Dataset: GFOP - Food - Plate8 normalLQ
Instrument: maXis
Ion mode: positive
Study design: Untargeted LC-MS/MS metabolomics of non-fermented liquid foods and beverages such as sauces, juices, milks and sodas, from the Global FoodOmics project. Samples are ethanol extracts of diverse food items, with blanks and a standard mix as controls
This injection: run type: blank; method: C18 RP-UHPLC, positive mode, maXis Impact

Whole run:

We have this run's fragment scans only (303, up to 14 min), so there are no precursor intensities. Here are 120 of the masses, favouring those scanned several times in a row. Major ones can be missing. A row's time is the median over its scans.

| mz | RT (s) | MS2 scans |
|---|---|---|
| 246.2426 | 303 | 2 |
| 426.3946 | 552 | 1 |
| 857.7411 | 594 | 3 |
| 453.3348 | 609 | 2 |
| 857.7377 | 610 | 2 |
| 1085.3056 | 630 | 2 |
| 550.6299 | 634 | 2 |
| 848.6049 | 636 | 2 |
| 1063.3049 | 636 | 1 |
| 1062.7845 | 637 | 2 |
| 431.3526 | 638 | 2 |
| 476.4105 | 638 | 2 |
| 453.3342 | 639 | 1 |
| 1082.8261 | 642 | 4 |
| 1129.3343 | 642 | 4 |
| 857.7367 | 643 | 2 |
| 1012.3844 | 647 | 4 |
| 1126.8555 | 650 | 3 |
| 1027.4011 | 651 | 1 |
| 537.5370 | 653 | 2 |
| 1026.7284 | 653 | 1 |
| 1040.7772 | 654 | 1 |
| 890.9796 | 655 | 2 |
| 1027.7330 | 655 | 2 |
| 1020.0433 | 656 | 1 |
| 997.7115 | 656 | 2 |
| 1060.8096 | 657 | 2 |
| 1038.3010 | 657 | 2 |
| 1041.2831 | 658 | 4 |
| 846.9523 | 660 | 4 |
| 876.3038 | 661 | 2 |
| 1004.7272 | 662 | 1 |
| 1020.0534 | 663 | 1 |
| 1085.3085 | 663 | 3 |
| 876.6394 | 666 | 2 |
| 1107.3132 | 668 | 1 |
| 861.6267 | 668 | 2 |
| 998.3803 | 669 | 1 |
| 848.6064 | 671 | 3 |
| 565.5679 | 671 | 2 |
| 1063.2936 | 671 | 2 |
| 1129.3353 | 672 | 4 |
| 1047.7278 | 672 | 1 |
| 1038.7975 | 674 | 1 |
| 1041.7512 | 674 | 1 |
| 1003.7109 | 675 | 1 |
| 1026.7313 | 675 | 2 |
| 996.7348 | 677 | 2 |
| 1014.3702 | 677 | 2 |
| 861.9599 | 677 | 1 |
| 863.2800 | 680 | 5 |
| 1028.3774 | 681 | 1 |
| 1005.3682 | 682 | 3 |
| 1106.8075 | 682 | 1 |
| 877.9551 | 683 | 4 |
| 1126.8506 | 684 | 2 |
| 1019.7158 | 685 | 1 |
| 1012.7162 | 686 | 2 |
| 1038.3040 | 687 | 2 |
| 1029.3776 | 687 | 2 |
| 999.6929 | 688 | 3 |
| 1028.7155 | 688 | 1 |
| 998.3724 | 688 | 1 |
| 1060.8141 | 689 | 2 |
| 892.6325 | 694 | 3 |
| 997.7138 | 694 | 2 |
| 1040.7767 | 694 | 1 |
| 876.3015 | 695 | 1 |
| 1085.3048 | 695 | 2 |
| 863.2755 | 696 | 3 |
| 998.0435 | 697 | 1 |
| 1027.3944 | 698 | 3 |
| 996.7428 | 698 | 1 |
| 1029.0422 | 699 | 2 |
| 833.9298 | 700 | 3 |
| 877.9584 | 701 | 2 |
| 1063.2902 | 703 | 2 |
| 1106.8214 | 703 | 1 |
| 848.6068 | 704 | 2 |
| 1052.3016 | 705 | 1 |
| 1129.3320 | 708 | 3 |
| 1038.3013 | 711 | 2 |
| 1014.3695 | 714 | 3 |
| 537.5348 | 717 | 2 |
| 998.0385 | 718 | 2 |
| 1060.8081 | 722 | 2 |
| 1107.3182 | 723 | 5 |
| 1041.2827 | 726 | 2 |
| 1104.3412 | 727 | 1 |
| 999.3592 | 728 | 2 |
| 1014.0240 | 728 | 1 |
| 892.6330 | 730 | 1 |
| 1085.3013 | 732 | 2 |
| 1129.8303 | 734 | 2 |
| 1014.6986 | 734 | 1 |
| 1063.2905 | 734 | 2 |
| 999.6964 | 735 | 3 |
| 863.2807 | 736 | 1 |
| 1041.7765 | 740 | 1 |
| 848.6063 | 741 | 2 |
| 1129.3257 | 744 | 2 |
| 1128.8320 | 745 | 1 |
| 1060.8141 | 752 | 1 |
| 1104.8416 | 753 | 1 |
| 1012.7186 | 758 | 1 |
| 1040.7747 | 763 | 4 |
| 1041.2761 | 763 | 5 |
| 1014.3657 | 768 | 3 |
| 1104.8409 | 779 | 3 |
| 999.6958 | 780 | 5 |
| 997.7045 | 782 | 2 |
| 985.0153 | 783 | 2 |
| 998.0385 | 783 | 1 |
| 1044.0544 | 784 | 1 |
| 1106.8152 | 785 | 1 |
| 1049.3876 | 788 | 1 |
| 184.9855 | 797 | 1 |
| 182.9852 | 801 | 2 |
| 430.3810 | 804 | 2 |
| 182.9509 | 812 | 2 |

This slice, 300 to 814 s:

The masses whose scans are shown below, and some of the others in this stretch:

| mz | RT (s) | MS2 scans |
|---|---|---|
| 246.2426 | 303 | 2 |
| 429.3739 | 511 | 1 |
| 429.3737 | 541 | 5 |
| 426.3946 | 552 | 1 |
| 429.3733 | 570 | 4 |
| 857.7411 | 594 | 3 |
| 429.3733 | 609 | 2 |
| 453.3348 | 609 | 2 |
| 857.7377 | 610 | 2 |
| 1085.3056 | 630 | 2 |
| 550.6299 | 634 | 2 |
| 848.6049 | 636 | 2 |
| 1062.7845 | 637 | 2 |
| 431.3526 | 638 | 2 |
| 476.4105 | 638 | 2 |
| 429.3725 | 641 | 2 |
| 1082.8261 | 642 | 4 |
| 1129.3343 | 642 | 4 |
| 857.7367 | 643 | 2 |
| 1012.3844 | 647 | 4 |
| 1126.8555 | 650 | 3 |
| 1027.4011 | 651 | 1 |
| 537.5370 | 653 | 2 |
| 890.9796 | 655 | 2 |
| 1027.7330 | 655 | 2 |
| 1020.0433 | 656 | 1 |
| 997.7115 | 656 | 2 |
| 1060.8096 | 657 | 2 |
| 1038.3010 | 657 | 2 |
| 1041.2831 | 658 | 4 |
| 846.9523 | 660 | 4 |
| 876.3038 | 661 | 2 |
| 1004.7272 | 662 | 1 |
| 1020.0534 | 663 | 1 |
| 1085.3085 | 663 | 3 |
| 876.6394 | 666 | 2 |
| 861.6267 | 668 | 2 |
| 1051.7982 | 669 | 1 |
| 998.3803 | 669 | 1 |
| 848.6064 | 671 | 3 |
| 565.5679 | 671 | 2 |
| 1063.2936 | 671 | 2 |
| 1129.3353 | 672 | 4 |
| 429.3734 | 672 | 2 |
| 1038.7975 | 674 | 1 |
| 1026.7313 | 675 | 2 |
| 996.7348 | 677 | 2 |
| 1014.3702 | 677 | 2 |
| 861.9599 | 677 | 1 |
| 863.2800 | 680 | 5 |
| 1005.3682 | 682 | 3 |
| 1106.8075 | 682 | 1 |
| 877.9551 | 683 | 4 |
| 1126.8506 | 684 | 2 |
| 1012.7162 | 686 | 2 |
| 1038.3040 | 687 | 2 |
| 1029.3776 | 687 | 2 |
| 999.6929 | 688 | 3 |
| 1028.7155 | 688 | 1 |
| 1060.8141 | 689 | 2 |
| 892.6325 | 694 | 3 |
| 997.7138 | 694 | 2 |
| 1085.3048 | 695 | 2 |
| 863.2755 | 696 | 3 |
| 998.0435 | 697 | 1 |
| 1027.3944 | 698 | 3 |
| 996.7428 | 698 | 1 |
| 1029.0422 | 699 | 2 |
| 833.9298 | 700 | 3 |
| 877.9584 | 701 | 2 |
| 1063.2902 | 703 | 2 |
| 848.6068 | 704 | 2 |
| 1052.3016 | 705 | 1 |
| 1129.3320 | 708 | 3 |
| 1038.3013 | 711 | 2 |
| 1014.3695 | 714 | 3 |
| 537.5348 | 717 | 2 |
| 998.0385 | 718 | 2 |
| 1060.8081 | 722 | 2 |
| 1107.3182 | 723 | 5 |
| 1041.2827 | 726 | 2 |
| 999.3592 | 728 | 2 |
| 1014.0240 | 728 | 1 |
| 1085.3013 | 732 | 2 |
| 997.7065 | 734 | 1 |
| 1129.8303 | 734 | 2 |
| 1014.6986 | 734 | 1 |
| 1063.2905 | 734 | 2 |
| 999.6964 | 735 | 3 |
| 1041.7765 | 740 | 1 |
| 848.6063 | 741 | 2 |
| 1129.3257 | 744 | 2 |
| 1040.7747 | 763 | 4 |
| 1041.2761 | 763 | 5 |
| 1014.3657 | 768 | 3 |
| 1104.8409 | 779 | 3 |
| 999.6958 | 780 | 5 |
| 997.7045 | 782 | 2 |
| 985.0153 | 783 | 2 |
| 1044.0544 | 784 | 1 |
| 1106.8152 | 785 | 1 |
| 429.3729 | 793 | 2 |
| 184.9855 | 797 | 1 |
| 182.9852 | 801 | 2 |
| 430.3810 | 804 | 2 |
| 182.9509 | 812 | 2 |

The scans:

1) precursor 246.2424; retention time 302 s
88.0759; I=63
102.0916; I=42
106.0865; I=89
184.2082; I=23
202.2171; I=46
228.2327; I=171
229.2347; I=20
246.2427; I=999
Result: Composition C14H32NO2+; not identified further.
Assigned peaks: m/z 202.2171 C12H28NO+ loss of C2H4O; m/z 228.2327 C14H30NO+ loss of H2O; m/z 246.2427 precursor

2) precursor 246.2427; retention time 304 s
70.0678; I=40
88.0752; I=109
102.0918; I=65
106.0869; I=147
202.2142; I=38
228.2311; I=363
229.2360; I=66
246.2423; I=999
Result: Composition C14H32NO2+; not identified further. Likely class: Fatty Acyls.
Assigned peaks: m/z 228.2311 C14H30NO+ loss of H2O; m/z 246.2423 precursor

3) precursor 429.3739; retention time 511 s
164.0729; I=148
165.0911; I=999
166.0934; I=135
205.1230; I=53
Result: Composition C29H49O2+; not identified further.
Assigned peaks: m/z 165.0911 C10H13O2+; m/z 205.1230 C13H17O2+

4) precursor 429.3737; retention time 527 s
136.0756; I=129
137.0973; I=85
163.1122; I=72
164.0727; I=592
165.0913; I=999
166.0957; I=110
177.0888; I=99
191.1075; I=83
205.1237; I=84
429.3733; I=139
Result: Likely formula C29H48O2 ([M+H]+, ion C29H49O2+). A better scan would help confirm this.
Assigned peaks: m/z 163.1122 C11H15O+; m/z 165.0913 C10H13O2+; m/z 191.1075 C12H15O2+; m/z 429.3733 precursor
Ranked candidates for C29H48O2 [M+H]+: Cc1c(C)c2c(c(C)c1O)CCC(C)(C=CCC(C)CCCC(C)CCCC(C)C)O2 (0.15); Cc1c(C)c2c(c(C)c1O)CCC(C)(CCCC(C)CCCC(C)CCC1CC1C)O2 (0.04); C=C(C)C(CCC(C)CCCC(C)C)CCC1(C)CCc2c(C)c(O)c(C)c(C)c2O1 (0.04); CCCCCCCCCCCCCC=CCC1(C)CCc2c(C)c(O)c(C)c(C)c2O1 (0.03); none of these (0.74)

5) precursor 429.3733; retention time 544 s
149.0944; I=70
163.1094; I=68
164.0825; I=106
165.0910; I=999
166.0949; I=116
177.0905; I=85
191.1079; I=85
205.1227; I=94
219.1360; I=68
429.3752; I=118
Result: Composition C29H49O2+; not identified further. Likely class: Prenol lipids. A better scan would help confirm this.
Assigned peaks: m/z 164.0825 C10H12O2+•; m/z 165.0910 C10H13O2+; m/z 177.0905 C11H13O2+; m/z 205.1227 C13H17O2+; m/z 429.3752 precursor

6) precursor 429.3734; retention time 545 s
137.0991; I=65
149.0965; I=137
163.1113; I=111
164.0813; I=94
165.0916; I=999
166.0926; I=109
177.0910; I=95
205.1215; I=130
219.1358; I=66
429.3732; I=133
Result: Likely formula C29H48O2 ([M+H]+, ion C29H49O2+). Likely class: Prenol lipids.
Assigned peaks: m/z 149.0965 C10H13O+; m/z 163.1113 C11H15O+; m/z 165.0916 C10H13O2+; m/z 177.0910 C11H13O2+; m/z 205.1215 C13H17O2+; m/z 429.3732 precursor

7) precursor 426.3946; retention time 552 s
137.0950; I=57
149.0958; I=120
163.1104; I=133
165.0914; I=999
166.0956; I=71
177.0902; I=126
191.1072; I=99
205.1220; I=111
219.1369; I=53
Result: Ranked ion formulas (unconfirmed): C26H52NO3+ 0.86. The first would be C26H51NO3 as [M+H]+. Assuming C26H52NO3+: peaks explained: 165.0914 C10H13O2+, 149.0958 C10H13O+.

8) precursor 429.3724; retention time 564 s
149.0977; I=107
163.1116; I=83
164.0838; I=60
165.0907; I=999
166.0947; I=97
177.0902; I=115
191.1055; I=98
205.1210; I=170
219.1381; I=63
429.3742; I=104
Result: Ion formula probably C29H49O2+.
Assigned peaks: m/z 163.1116 C11H15O+; m/z 165.0907 C10H13O2+; m/z 177.0902 C11H13O2+; m/z 191.1055 C12H15O2+; m/z 205.1210 C13H17O2+; m/z 219.1381 C14H19O2+; m/z 429.3742 precursor

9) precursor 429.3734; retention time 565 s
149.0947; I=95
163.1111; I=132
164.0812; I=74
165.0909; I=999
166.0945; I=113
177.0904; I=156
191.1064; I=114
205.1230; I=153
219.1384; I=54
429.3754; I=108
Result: Likely formula C29H48O2 ([M+H]+, ion C29H49O2+). Likely class: Prenol lipids.
Assigned peaks: m/z 163.1111 C11H15O+; m/z 165.0909 C10H13O2+; m/z 177.0904 C11H13O2+; m/z 191.1064 C12H15O2+; m/z 205.1230 C13H17O2+; m/z 219.1384 C14H19O2+; m/z 429.3754 precursor

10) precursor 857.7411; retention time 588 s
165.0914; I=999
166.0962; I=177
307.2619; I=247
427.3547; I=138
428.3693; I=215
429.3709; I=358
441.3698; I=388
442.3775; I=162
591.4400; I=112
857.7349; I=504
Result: Ion formula probably C58H97O4+. Another ion of the same compound would help confirm this.
Assigned peaks: m/z 165.0914 C10H13O2+; m/z 427.3547 C29H47O2+; m/z 429.3709 C29H49O2+; m/z 591.4400 C39H59O4+; m/z 857.7349 precursor

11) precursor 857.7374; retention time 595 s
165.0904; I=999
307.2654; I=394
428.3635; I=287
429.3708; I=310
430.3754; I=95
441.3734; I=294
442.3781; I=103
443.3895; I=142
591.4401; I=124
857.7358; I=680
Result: Ion formula probably C58H97O4+. Another ion of the same compound would help confirm this.
Assigned peaks: m/z 165.0904 C10H13O2+; m/z 428.3635 C29H48O2+•; m/z 429.3708 C29H49O2+; m/z 441.3734 C30H49O2+; m/z 443.3895 C30H51O2+; m/z 591.4401 C39H59O4+; m/z 857.7358 precursor

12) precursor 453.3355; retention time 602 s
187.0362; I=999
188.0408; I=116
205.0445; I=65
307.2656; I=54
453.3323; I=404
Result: Ion formula probably C28H46NaO3+.
Assigned peaks: m/z 187.0362 C9H8NaO3+; m/z 453.3323 precursor
Ranked candidates for C28H46O3 [M+Na]+: Cc1c(O)cc2c(c1C=O)OC(C)(CCCC(C)CCCC(C)CCCC(C)C)CC2 (0.11); Cc1cc(O)c(C=O)c2c1OC(C)(CCCC(C)CCCC(C)CCCC(C)C)CC2 (0.10); CC(=O)c1c(O)ccc2c1OC(C)(CCCC(C)CCCC(C)CCCC(C)C)CC2 (0.06); CC(=O)c1cc2c(cc1O)OC(C)(CCCC(C)CCCC(C)CCCC(C)C)CC2 (0.04); none of these (0.69)

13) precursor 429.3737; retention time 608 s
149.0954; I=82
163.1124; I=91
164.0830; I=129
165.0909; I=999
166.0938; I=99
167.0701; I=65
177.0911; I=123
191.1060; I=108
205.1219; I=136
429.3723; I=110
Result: Likely formula C29H48O2 ([M+H]+, ion C29H49O2+).
Assigned peaks: m/z 149.0954 C10H13O+; m/z 163.1124 C11H15O+; m/z 164.0830 C10H12O2+•; m/z 165.0909 C10H13O2+; m/z 177.0911 C11H13O2+; m/z 191.1060 C12H15O2+; m/z 205.1219 C13H17O2+; m/z 429.3723 precursor

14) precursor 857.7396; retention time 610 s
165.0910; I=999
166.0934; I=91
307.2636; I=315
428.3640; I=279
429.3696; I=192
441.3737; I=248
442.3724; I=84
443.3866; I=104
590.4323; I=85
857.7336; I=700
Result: Ion formula probably C58H97O4+. Another ion of the same compound would help confirm this.
Assigned peaks: m/z 165.0910 C10H13O2+; m/z 428.3640 C29H48O2+•; m/z 441.3737 C30H49O2+; m/z 443.3866 C30H51O2+; m/z 857.7336 precursor

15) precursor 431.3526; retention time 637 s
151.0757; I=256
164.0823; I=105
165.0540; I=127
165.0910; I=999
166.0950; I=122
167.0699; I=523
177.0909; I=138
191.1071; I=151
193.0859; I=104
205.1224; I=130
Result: Ion formula probably C28H47O3+. A better scan would help confirm this.
Assigned peaks: m/z 151.0757 C9H11O2+; m/z 164.0823 C10H12O2+•; m/z 165.0540 C9H9O3+; m/z 165.0910 C10H13O2+; m/z 167.0699 C9H11O3+; m/z 177.0909 C11H13O2+; m/z 191.1071 C12H15O2+; m/z 193.0859 C11H13O3+; m/z 205.1224 C13H17O2+
Ranked candidates for C28H46O3 [M+H]+: CC1=C(C)C2=C(CCC(C)(CCCC(C)CCCC(C)CCCC(C)C)O2)C(=O)C1=O (0.07); CC(=CCC1=C(O)C(C)=C(C)C(=O)C1=O)CCCC(C)CCCC(C)CCCC(C)C (0.04); Cc1c(O)cc2c(c1C)OC(C)(CCCC(C)CCCC(C)CCCC(C)C)CC2=O (0.03); none of these (0.86)

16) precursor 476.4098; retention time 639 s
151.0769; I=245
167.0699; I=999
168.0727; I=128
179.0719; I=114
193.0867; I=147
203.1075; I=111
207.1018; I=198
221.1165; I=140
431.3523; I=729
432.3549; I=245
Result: Ranked ion formulas (unconfirmed): C30H54NO3+ 0.75. The first would be C30H53NO3 as [M+H]+. Assuming C30H54NO3+: fragments: 431.3523 C28H47O3+, 221.1165 C13H17O3+, 207.1018 C12H15O3+, 203.1075 C13H15O2+, 193.0867 C11H13O3+, 167.0699 C9H11O3+. Losses from the precursor: C2H7N to 431.3523.

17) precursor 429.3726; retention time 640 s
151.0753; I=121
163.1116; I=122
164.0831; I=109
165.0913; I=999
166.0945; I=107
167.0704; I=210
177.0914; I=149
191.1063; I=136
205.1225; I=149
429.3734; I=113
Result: Ion formula probably C29H49O2+.
Assigned peaks: m/z 151.0753 C9H11O2+; m/z 163.1116 C11H15O+; m/z 164.0831 C10H12O2+•; m/z 165.0913 C10H13O2+; m/z 177.0914 C11H13O2+; m/z 191.1063 C12H15O2+; m/z 205.1225 C13H17O2+; m/z 429.3734 precursor

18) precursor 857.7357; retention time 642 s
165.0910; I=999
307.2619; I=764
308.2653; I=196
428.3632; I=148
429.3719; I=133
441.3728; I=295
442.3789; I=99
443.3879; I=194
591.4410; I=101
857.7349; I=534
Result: Ion formula probably C58H97O4+. Another ion of the same compound would help confirm this.
Assigned peaks: m/z 165.0910 C10H13O2+; m/z 428.3632 C29H48O2+•; m/z 429.3719 C29H49O2+; m/z 441.3728 C30H49O2+; m/z 443.3879 C30H51O2+; m/z 591.4410 C39H59O4+; m/z 857.7349 precursor

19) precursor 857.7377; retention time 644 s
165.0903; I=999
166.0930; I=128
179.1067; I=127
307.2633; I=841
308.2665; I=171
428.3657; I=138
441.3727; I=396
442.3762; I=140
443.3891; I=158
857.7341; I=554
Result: Ion formula probably C58H97O4+. Another ion of the same compound would help confirm this.
Assigned peaks: m/z 165.0903 C10H13O2+; m/z 179.1067 C11H15O2+; m/z 428.3657 C29H48O2+•; m/z 441.3727 C30H49O2+; m/z 443.3891 C30H51O2+; m/z 857.7341 precursor

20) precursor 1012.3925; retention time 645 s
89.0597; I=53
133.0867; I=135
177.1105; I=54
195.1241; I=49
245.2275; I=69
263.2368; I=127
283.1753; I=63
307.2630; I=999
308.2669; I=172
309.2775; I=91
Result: Small ions: 89.0597 C4H9O2+.

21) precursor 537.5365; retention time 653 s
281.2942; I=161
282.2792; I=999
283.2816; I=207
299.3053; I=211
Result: [M+H]+ of C34H68N2O2; a weak lead is N-[2-(hexadecanoylamino)ethyl]hexadecanamide, CCCCCCCCCCCCCCCC(=O)NCCNC(=O)CCCCCCCCCCCCCCC or something close to it. Likely class: Fatty Acyls.
Assigned peaks: m/z 281.2942 C18H37N2+; m/z 282.2792 C18H36NO+; m/z 299.3053 C18H39N2O+

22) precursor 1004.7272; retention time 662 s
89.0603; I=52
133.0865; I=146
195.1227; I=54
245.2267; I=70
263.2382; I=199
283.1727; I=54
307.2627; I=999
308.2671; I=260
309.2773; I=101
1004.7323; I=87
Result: Small ions: 89.0603 C4H9O2+.

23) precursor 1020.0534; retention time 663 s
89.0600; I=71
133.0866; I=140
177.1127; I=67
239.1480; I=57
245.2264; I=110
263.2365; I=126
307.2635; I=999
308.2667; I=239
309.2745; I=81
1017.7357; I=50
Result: Small ions: 89.0600 C4H9O2+.

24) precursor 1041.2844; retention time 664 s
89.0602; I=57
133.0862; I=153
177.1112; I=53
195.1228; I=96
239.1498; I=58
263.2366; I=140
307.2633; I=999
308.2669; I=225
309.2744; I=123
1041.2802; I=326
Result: Small ions: 89.0602 C4H9O2+.

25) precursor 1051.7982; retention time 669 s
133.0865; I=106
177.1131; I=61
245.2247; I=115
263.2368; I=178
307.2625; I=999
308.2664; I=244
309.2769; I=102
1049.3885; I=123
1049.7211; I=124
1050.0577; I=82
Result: No confident match or formula.

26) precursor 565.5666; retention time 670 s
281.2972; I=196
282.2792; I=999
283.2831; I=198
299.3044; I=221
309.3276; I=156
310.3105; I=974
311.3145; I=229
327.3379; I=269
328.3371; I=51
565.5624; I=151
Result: [M+H]+ of C36H72N2O2; a weak lead is N-[2-(hexadecanoylamino)ethyl]octadecanamide, CCCCCCCCCCCCCCCCCC(=O)NCCNC(=O)CCCCCCCCCCCCCCC or something close to it.
Assigned peaks: m/z 282.2792 C18H36NO+; m/z 299.3044 C18H39N2O+; m/z 309.3276 C20H41N2+; m/z 310.3105 C20H40NO+; m/z 327.3379 C20H43N2O+; m/z 565.5624 precursor
Ranked candidates for C36H72N2O2 [M+H]+: N-[2-(hexadecanoylamino)ethyl]octadecanamide, CCCCCCCCCCCCCCCCCC(=O)NCCNC(=O)CCCCCCCCCCCCCCC (0.43); none of these (0.57)

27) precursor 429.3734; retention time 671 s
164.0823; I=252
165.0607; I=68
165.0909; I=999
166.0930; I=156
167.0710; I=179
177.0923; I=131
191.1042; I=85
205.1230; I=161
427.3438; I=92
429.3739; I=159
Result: Composition C29H49O2+; not identified further. A better scan would help confirm this.
Assigned peaks: m/z 164.0823 C10H12O2+•; m/z 165.0909 C10H13O2+; m/z 205.1230 C13H17O2+; m/z 429.3739 precursor

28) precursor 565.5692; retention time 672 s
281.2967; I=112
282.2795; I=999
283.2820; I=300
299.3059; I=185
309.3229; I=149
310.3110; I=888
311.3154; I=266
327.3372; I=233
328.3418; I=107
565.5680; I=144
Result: [M+H]+ of C36H72N2O2; a weak lead is N-[2-(hexadecanoylamino)ethyl]octadecanamide, CCCCCCCCCCCCCCCCCC(=O)NCCNC(=O)CCCCCCCCCCCCCCC or something close to it. Likely class: Fatty Acyls.
Assigned peaks: m/z 281.2967 C18H37N2+; m/z 282.2795 C18H36NO+; m/z 299.3059 C18H39N2O+; m/z 310.3110 C20H40NO+; m/z 327.3372 C20H43N2O+; m/z 565.5680 precursor
Ranked candidates for C36H72N2O2 [M+H]+: N-[2-(hexadecanoylamino)ethyl]octadecanamide, CCCCCCCCCCCCCCCCCC(=O)NCCNC(=O)CCCCCCCCCCCCCCC (0.43); none of these (0.57)

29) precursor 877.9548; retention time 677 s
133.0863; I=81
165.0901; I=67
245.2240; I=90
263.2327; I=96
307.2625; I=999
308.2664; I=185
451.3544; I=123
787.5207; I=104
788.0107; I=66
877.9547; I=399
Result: Unassigned.

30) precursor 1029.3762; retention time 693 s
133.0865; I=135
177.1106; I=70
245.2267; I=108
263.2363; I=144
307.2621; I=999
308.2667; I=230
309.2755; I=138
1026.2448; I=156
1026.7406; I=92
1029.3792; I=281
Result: Unknown.

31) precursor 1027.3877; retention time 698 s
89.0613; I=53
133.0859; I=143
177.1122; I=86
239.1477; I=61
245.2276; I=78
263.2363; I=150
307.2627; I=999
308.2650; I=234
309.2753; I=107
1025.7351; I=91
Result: Unassigned.

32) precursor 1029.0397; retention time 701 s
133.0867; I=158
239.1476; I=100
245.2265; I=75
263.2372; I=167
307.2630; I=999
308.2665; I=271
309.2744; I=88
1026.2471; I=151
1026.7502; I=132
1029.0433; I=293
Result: Unassigned.

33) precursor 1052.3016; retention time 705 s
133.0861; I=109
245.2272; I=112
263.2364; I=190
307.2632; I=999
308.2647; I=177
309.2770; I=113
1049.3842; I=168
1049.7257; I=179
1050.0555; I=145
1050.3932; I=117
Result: Not annotated.

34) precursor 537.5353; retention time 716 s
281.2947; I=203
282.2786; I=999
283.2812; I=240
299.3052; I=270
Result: [M+H]+ of C34H68N2O2; a weak lead is N-[2-(hexadecanoylamino)ethyl]hexadecanamide, CCCCCCCCCCCCCCCC(=O)NCCNC(=O)CCCCCCCCCCCCCCC or something close to it. Likely class: Fatty Acyls.
Assigned peaks: m/z 281.2947 C18H37N2+; m/z 282.2786 C18H36NO+; m/z 299.3052 C18H39N2O+

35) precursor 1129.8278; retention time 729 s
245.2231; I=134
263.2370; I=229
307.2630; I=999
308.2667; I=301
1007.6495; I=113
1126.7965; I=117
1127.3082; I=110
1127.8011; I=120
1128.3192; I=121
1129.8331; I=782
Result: No confident match or formula.

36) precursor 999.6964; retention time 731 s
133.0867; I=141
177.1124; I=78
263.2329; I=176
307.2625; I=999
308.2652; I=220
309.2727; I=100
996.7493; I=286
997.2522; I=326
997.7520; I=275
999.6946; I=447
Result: Not annotated.

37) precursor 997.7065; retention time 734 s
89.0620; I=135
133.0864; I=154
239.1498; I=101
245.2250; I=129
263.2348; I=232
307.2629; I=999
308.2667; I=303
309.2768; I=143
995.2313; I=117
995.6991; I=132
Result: Unknown.

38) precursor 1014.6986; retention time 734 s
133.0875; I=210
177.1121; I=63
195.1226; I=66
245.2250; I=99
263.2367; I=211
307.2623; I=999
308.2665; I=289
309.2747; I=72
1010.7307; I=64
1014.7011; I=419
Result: A weak lead: PI 46:5, C55H97O13P, [M+NH4]+.

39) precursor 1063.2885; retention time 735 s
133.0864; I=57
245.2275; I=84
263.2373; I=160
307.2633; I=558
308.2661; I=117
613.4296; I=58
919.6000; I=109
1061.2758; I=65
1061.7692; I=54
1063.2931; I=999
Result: No annotation.

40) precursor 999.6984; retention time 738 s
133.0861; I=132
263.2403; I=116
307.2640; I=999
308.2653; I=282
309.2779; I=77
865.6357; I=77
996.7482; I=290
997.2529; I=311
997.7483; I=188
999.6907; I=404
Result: No annotation.

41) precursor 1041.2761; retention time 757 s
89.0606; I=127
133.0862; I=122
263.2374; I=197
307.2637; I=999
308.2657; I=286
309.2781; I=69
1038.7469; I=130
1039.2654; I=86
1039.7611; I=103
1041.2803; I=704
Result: Small ions: 89.0606 C4H9O2+.

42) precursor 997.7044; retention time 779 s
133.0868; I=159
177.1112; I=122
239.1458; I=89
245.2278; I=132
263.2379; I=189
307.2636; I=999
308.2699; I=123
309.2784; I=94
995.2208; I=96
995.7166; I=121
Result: Unassigned.

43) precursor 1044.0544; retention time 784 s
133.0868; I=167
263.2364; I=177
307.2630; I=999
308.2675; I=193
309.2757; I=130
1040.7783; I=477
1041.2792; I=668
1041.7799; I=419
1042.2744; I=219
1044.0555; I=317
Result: Not annotated.

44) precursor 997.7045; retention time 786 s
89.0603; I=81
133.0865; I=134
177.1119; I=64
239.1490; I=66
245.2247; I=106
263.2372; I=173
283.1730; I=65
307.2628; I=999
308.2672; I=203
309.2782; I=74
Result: Small ions: 89.0603 C4H9O2+.

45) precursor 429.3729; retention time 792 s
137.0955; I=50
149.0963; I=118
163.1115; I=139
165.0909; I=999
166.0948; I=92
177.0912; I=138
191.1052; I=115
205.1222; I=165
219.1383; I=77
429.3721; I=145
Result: Likely formula C29H48O2 ([M+H]+, ion C29H49O2+). Likely class: Prenol lipids.
Assigned peaks: m/z 137.0955 C9H13O+; m/z 149.0963 C10H13O+; m/z 163.1115 C11H15O+; m/z 165.0909 C10H13O2+; m/z 177.0912 C11H13O2+; m/z 205.1222 C13H17O2+; m/z 219.1383 C14H19O2+; m/z 429.3721 precursor

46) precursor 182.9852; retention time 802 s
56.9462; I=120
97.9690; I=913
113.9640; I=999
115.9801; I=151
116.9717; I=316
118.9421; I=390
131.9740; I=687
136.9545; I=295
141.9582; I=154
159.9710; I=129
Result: Likely inorganic or metal-containing ion.

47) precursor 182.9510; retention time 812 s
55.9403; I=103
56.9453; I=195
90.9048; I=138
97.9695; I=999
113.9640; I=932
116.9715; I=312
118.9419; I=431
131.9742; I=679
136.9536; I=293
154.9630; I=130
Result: Likely inorganic or metal-containing ion.

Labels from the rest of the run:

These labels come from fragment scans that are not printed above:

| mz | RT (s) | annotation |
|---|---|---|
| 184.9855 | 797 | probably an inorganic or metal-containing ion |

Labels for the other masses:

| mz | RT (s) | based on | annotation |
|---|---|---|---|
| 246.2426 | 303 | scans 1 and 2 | C14H32NO2+ |
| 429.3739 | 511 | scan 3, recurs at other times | C29H49O2+ (perhaps background, or a peak's tail) |
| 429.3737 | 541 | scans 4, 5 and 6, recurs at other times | probably C29H48O2 [M+H]+ (perhaps background, or a peak's tail) |
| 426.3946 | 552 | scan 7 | unlabelled |
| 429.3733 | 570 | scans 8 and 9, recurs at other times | probably C29H48O2 [M+H]+ (perhaps background, or a peak's tail) |
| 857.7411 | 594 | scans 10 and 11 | tentatively C58H97O4+ |
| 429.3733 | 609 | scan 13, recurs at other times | probably C29H48O2 [M+H]+ (perhaps background, or a peak's tail) |
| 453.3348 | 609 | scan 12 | tentatively C28H46NaO3+ |
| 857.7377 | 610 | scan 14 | tentatively C58H97O4+ |
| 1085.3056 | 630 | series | probably a PEG-type polymer or detergent, one of a series 44.026 Da apart in neutral mass |
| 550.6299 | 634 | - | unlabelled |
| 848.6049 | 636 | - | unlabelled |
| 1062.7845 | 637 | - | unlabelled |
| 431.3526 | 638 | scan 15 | tentatively C28H47O3+ |
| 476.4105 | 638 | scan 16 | unlabelled |
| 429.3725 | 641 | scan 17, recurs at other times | tentatively C29H49O2+ (perhaps background, or a peak's tail) |
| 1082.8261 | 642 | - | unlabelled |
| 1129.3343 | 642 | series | probably a PEG-type polymer or detergent, one of a series 44.026 Da apart in neutral mass |
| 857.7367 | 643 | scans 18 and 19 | tentatively C58H97O4+ |
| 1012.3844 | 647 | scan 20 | unlabelled |
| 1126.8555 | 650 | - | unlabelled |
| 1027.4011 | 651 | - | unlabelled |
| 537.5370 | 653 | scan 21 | tentatively N-[2-(hexadecanoylamino)ethyl]hexadecanamide or an isomer, C34H68N2O2 [M+H]+, usually a lab contaminant |
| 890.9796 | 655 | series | probably a PEG-type polymer or detergent, one of a series 44.026 Da apart in neutral mass |
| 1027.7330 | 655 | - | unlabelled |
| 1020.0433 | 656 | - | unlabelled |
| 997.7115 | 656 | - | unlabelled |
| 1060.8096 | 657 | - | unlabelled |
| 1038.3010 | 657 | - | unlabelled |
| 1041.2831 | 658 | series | probably a PEG-type polymer or detergent, one of a series 44.026 Da apart in neutral mass |
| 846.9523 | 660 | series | probably a PEG-type polymer or detergent, one of a series 44.026 Da apart in neutral mass |
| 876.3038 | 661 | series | probably a PEG-type polymer or detergent, one of a series 44.026 Da apart in neutral mass |
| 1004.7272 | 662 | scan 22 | unlabelled |
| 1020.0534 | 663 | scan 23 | unlabelled |
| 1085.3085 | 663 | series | probably a PEG-type polymer or detergent, one of a series 44.026 Da apart in neutral mass |
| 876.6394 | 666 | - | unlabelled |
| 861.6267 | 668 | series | probably a PEG-type polymer or detergent, one of a series 44.026 Da apart in neutral mass |
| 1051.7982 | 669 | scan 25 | unlabelled |
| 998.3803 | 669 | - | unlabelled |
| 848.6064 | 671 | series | probably a PEG-type polymer or detergent, one of a series 44.026 Da apart in neutral mass |
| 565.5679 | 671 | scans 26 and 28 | tentatively N-[2-(hexadecanoylamino)ethyl]octadecanamide or an isomer, C36H72N2O2 [M+H]+, usually a lab contaminant |
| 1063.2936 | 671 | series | probably a PEG-type polymer or detergent, one of a series 44.026 Da apart in neutral mass |
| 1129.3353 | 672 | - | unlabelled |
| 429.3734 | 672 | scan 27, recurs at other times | probably C29H49O2+ (perhaps background, or a peak's tail) |
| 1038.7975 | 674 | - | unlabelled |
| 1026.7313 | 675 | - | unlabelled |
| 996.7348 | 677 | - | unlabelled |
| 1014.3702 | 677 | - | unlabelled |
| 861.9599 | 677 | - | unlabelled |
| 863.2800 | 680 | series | probably a PEG-type polymer or detergent, one of a series 44.026 Da apart in neutral mass |
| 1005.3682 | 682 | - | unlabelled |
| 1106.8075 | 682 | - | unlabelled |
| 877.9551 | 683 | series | probably a PEG-type polymer or detergent, one of a series 44.026 Da apart in neutral mass |
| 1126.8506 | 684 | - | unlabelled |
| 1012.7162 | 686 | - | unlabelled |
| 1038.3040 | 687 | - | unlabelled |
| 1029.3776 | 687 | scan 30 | unlabelled |
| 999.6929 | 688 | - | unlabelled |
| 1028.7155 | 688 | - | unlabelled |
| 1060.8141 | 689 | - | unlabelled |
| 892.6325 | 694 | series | probably a PEG-type polymer or detergent, one of a series 44.026 Da apart in neutral mass |
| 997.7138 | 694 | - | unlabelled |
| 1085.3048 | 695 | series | probably a PEG-type polymer or detergent, one of a series 44.026 Da apart in neutral mass |
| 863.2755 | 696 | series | probably a PEG-type polymer or detergent, one of a series 44.026 Da apart in neutral mass |
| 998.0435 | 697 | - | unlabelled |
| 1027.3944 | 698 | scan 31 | unlabelled |
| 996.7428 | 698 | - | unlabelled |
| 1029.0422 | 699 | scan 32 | unlabelled |
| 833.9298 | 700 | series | probably a PEG-type polymer or detergent, one of a series 44.026 Da apart in neutral mass |
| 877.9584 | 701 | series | probably a PEG-type polymer or detergent, one of a series 44.026 Da apart in neutral mass |
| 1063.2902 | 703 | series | probably a PEG-type polymer or detergent, one of a series 44.026 Da apart in neutral mass |
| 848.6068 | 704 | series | probably a PEG-type polymer or detergent, one of a series 44.026 Da apart in neutral mass |
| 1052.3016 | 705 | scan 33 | unlabelled |
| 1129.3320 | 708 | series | probably a PEG-type polymer or detergent, one of a series 44.026 Da apart in neutral mass |
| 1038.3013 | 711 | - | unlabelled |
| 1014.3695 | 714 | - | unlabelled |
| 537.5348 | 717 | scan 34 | tentatively N-[2-(hexadecanoylamino)ethyl]hexadecanamide or an isomer, C34H68N2O2 [M+H]+, usually a lab contaminant |
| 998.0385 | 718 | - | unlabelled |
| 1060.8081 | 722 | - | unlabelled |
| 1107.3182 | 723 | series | probably a PEG-type polymer or detergent, one of a series 44.026 Da apart in neutral mass |
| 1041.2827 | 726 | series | probably a PEG-type polymer or detergent, one of a series 44.026 Da apart in neutral mass |
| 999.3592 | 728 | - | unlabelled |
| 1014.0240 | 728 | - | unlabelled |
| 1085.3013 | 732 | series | probably a PEG-type polymer or detergent, one of a series 44.026 Da apart in neutral mass |
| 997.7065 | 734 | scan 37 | unlabelled |
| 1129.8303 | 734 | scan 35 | unlabelled |
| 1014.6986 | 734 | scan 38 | tentatively PI 46:5, C55H97O13P [M+NH4]+ |
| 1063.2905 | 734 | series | probably a PEG-type polymer or detergent, one of a series 44.026 Da apart in neutral mass |
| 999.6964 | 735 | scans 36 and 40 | unlabelled |
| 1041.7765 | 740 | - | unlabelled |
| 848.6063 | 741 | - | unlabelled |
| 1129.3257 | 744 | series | probably a PEG-type polymer or detergent, one of a series 44.026 Da apart in neutral mass |
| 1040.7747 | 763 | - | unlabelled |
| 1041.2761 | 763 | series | probably a PEG-type polymer or detergent, one of a series 44.026 Da apart in neutral mass |
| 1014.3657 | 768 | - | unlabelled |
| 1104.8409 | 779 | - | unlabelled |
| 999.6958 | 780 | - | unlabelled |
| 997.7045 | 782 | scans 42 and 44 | unlabelled |
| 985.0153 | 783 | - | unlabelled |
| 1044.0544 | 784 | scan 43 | unlabelled |
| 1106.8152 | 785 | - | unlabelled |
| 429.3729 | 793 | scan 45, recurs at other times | probably C29H48O2 [M+H]+ (perhaps background, or a peak's tail) |
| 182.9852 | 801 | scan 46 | probably an inorganic or metal-containing ion |
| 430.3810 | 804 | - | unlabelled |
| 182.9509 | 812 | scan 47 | probably an inorganic or metal-containing ion |